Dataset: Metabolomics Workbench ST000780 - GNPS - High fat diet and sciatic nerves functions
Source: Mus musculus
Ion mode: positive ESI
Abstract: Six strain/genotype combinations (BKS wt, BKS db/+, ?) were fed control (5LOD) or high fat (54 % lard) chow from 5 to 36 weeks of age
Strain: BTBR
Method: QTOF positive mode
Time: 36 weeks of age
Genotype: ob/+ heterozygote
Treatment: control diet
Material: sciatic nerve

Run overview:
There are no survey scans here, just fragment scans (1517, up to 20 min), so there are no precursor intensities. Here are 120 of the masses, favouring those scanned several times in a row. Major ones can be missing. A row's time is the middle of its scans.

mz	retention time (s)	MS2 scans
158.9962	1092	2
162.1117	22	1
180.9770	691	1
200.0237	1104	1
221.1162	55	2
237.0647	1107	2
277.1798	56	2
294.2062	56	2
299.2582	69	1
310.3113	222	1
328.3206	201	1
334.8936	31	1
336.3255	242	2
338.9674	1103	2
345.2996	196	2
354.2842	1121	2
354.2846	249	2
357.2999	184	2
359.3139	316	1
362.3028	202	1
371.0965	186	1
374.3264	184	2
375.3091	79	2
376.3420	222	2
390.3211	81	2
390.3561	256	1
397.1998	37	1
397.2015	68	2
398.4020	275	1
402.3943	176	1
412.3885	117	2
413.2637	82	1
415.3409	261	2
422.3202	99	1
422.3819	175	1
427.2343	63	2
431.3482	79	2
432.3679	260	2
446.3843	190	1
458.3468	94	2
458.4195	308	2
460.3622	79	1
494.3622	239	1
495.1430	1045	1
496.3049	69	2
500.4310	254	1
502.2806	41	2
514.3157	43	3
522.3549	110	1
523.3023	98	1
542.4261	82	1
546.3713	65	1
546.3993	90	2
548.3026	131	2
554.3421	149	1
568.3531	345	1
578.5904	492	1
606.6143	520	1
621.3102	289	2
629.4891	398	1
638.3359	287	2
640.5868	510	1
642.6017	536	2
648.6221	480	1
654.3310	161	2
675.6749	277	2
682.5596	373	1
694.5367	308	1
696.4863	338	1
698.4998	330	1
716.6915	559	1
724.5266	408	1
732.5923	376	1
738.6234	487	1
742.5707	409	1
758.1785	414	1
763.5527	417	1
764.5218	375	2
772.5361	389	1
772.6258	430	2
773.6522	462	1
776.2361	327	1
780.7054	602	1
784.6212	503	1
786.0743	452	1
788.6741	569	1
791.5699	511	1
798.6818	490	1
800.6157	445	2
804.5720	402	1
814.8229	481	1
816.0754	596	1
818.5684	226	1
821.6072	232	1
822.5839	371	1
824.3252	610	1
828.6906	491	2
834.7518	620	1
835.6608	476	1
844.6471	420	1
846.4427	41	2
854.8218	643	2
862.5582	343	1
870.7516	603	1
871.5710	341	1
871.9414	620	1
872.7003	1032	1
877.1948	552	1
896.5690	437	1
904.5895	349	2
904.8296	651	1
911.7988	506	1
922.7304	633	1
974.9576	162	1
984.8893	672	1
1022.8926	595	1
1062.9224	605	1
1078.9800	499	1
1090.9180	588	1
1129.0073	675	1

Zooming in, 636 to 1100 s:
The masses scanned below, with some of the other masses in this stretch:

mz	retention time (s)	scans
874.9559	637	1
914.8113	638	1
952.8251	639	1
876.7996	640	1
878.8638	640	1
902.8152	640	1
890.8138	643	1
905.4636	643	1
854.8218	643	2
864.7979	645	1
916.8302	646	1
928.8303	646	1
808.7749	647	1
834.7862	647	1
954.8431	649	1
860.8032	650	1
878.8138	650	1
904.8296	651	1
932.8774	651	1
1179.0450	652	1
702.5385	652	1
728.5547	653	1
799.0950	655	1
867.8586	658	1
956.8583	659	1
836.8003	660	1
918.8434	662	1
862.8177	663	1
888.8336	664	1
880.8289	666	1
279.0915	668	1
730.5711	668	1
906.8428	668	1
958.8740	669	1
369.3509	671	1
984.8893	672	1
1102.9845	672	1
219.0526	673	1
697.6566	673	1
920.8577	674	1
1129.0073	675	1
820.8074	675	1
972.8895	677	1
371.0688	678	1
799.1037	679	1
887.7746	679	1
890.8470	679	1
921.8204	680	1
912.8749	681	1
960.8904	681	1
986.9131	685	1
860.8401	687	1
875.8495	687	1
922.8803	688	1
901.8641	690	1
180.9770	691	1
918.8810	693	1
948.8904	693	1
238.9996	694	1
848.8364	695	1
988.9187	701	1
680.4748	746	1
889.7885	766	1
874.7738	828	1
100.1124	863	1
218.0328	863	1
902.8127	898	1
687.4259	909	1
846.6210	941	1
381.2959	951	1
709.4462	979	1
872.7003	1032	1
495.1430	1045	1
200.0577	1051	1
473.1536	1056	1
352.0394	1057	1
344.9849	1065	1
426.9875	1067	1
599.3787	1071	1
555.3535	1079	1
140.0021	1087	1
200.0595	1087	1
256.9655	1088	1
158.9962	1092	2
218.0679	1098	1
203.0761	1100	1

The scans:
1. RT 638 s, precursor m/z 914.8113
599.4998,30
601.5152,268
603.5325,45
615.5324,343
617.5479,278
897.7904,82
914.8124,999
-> triacylglycerol; TG 55:4; C58H104O6; [M+NH4]+.

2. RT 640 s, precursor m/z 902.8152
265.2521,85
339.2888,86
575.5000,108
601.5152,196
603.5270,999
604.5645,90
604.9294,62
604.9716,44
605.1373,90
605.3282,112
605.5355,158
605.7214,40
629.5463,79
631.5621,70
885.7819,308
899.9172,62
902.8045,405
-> Ion formula C57H108NO6+; adduct and structure open. (p = 1.00) Class: Glycerolipids.

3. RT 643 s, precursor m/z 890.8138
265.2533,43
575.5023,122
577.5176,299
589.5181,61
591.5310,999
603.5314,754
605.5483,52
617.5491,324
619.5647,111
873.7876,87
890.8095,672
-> Level 3: TG 53:2 | C56H104O6 | [M+NH4]+.

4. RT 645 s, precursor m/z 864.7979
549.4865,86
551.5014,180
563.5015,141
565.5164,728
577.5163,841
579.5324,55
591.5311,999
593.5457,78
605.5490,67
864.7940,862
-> triacylglycerol; TG 51:1; C54H102O6; [M+NH4]+.

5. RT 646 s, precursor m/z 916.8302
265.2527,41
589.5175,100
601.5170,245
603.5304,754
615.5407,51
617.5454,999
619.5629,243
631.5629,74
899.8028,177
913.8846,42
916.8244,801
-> Lipid: TG 55:3 (C58H106O6, [M+NH4]+).

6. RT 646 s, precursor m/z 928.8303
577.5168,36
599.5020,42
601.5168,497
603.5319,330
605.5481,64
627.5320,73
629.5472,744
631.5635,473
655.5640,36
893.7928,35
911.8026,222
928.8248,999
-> triacylglycerol; TG 56:4; C59H106O6; [M+NH4]+.

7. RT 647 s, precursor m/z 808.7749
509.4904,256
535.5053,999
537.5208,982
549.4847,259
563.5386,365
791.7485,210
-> Likely formula C51H98O5 ([M+NH4]+, ion C51H102NO5+). (p = 1.00)

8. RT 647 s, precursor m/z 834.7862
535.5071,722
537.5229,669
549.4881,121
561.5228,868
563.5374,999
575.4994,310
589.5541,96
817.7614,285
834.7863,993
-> Likely formula C53H100O5 ([M+NH4]+, ion C53H104NO5+). (p = 0.99) Class: Glycerolipids.

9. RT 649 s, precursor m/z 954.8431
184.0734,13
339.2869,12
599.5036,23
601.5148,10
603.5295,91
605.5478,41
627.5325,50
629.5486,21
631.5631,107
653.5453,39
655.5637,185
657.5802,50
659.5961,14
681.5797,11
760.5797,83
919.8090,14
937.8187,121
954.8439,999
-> triacylglycerol; TG 58:5; C61H108O6; [M+NH4]+.

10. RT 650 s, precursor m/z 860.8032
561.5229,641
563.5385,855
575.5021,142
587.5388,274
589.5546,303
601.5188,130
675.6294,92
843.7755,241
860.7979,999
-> [M+NH4]+ of C55H102O5. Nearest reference: TG O-52:3; the fit is partial. Belongs to ether triacylglycerol.

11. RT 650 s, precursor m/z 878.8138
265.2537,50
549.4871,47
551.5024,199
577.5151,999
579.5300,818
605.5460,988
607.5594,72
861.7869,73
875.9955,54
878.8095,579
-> Level 3: TG 52:1 | C55H104O6 | [M+NH4]+. Only the total of carbons and double bonds is known.

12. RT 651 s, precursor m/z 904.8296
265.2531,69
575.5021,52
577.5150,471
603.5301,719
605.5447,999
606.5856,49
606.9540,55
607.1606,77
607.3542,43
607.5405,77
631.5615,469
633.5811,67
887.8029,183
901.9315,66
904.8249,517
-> [M+NH4]+ of TG 54:2, C57H106O6 (rule-based lipid annotation).

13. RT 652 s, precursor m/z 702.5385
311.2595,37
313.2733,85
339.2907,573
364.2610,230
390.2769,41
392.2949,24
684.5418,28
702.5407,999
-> Likely formula C39H76NO7P ([M+H]+, ion C39H77NO7P+). (p = 0.99) Class: Glycerophospholipids.

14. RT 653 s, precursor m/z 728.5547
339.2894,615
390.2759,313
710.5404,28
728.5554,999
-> Likely formula C41H78NO7P ([M+H]+, ion C41H79NO7P+). (p = 1.00)

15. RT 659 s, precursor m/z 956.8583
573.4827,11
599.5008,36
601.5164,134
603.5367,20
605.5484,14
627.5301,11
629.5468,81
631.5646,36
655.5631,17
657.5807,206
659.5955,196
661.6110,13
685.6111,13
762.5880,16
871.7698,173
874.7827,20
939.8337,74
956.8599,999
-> Level 3: TG 58:4 | C61H110O6 | [M+NH4]+.

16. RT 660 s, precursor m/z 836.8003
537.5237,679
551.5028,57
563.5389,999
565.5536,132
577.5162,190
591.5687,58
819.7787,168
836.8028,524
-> Ion formula probably C53H106NO5+.

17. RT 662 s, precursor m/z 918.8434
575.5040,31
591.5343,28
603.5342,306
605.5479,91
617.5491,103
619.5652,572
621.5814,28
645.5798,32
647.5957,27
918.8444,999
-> Level 3: TG 55:2 | C58H108O6 | [M+NH4]+.

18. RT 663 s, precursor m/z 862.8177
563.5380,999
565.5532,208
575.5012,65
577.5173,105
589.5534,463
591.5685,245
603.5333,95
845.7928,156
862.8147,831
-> C55H104O5, [M+NH4]+: TG O-52:2 or an isomer (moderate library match).

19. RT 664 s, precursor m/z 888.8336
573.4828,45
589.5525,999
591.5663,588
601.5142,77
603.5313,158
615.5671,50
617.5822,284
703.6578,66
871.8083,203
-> Ion formula probably C57H110NO5+.

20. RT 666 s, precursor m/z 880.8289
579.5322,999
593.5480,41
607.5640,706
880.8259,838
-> Level 3: TG 52:0 | C55H106O6 | [M+NH4]+. Only the total of carbons and double bonds is known.

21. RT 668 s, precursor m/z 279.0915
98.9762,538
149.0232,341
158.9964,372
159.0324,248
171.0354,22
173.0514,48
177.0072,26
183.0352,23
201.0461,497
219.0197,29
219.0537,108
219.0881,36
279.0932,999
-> Ion formula C18H16OP+; adduct and structure open. Much of the strong signal is not assigned to this ion.

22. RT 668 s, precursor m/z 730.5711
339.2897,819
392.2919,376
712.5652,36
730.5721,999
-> Ion formula C41H81NO7P+; adduct and structure open. (p = 1.00)

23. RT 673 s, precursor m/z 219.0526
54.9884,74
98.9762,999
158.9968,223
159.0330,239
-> Likely metal adduct ion. (p = 0.60)

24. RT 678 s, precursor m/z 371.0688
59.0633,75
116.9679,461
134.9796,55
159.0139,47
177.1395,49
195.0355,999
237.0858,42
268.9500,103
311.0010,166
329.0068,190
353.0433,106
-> Candidate ion formulas, none certain: C16H14F3N2O3S+ 0.17.

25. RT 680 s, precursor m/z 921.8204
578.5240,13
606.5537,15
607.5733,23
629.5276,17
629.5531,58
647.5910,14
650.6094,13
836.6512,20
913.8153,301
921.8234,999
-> Ion formula probably C59H110NaO5+. Another ion of the same compound would help confirm this.

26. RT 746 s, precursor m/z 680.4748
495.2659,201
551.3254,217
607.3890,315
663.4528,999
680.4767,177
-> [M+NH4]+ of C42H63O4P, probably Tris(2,4-di-tert-butylphenyl)phosphate, CC(C)(C)c1ccc(OP(=O)(Oc2ccc(C(C)(C)C)cc2C(C)(C)C)Oc2ccc(C(C)(C)C)cc2C(C)(C)C)c(C(C)(C)C)c1. (p = 0.73). Class: Organic phosphoric acids and derivatives.
Structure candidates for C42H63O4P [M+NH4]+, most likely first:
- Tris(2,4-di-tert-butylphenyl)phosphate, CC(C)(C)c1ccc(OP(=O)(Oc2ccc(C(C)(C)C)cc2C(C)(C)C)Oc2ccc(C(C)(C)C)cc2C(C)(C)C)c(C(C)(C)C)c1: 0.73
- tris(3,5-ditert-butylphenyl) phosphate, CC(C)(C)c1cc(OP(=O)(Oc2cc(C(C)(C)C)cc(C(C)(C)C)c2)Oc2cc(C(C)(C)C)cc(C(C)(C)C)c2)cc(C(C)(C)C)c1: 0.04
- none of these: 0.23

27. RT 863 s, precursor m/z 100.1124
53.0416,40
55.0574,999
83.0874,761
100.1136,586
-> Ion formula C6H14N+; adduct and structure open.

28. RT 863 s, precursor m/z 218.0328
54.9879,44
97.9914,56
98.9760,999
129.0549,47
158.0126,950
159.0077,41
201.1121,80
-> Probably not a sample metabolite as such: calcium adduct ion, CaC6H12NO5+. (p = 0.62)

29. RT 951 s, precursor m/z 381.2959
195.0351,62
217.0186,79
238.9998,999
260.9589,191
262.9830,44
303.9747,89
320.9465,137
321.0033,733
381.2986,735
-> Ion formula probably C21H42NaO4+. Another ion of the same compound would help confirm this. Much of the strong signal is not assigned to this ion.

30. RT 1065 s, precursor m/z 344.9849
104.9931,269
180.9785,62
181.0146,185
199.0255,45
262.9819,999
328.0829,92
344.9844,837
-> Candidate ion formulas, none certain: C11H9N2O7S2+ 0.11.

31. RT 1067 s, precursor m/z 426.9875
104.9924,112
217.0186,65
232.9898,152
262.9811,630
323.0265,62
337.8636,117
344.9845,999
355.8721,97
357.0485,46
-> Likely inorganic or metal-containing ion. (p = 0.80)

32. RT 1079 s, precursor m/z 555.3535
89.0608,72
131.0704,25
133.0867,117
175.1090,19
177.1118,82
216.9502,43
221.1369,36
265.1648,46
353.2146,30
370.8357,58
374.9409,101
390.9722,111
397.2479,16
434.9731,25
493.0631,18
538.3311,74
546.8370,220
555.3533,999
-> Neutral losses: NH3 to 538.3311. Low-mass fragments fit 89.0608 C4H9O2+. Commonly read as 89.0608 (polyethylene glycol unit), though other structures fit.

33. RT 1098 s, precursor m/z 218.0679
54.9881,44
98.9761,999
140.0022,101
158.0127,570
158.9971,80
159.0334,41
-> Probably not a sample metabolite as such: calcium adduct ion, CaC5H17NO4Na+. (p = 0.55)

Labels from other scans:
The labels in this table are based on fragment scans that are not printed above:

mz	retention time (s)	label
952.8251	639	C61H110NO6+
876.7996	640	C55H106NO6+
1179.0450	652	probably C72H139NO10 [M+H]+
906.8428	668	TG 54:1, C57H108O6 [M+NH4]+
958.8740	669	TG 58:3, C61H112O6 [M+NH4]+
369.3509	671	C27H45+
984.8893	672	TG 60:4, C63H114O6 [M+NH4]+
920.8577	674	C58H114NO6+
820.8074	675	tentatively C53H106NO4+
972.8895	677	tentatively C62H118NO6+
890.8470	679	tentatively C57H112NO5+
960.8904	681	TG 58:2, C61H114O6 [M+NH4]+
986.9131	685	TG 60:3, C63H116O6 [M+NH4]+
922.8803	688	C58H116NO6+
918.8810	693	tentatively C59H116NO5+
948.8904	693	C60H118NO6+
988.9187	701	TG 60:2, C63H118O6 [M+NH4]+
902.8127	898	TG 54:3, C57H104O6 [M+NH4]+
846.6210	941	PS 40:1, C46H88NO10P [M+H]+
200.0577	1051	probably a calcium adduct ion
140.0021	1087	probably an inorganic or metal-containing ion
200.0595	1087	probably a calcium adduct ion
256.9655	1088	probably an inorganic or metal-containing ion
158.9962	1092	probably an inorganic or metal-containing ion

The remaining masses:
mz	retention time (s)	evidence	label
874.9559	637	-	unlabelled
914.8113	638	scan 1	TG 55:4, C58H104O6 [M+NH4]+
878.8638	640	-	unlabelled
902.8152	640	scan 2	C57H108NO6+
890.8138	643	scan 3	TG 53:2, C56H104O6 [M+NH4]+
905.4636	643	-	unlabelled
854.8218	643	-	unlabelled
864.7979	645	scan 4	TG 51:1, C54H102O6 [M+NH4]+
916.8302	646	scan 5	TG 55:3, C58H106O6 [M+NH4]+
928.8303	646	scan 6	TG 56:4, C59H106O6 [M+NH4]+
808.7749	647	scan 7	probably C51H98O5 [M+NH4]+
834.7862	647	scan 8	probably C53H100O5 [M+NH4]+
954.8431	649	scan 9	TG 58:5, C61H108O6 [M+NH4]+
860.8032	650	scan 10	tentatively TG O-52:3 or an isomer, C55H102O5 [M+NH4]+
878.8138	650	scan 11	TG 52:1, C55H104O6 [M+NH4]+
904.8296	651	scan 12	TG 54:2, C57H106O6 [M+NH4]+
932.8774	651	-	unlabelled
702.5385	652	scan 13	probably C39H76NO7P [M+H]+
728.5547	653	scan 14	probably C41H78NO7P [M+H]+
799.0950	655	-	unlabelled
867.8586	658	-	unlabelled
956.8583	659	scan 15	TG 58:4, C61H110O6 [M+NH4]+
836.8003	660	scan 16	tentatively C53H106NO5+
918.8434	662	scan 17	TG 55:2, C58H108O6 [M+NH4]+
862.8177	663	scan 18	tentatively TG O-52:2 or an isomer, C55H104O5 [M+NH4]+
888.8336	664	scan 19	tentatively C57H110NO5+
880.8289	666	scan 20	TG 52:0, C55H106O6 [M+NH4]+
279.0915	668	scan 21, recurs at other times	probably C18H16OP+ (the spectrum may be mixed) (perhaps background, or a peak's tail)
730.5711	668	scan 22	C41H81NO7P+
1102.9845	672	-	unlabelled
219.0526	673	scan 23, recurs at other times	probably a metal adduct ion (perhaps background, or a peak's tail)
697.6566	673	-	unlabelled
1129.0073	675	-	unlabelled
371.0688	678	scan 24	unlabelled
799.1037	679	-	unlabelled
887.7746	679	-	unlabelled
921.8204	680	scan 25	tentatively C59H110NaO5+
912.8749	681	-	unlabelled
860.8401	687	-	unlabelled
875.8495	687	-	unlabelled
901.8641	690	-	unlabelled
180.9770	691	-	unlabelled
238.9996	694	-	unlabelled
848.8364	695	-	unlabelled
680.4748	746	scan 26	likely Tris(2,4-di-tert-butylphenyl)phosphate, C42H63O4P [M+NH4]+, usually a lab contaminant
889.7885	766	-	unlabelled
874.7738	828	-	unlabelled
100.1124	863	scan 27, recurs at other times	probably C6H14N+ (perhaps background, or a peak's tail)
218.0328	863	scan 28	probably a calcium adduct ion
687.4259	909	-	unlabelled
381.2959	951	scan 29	tentatively C21H42NaO4+ (the spectrum may be mixed)
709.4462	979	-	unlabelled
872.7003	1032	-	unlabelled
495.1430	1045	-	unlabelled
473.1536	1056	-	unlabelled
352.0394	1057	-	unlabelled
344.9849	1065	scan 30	unlabelled
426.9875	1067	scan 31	probably an inorganic or metal-containing ion
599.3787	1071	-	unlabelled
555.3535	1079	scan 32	unlabelled
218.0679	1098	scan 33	probably a calcium adduct ion
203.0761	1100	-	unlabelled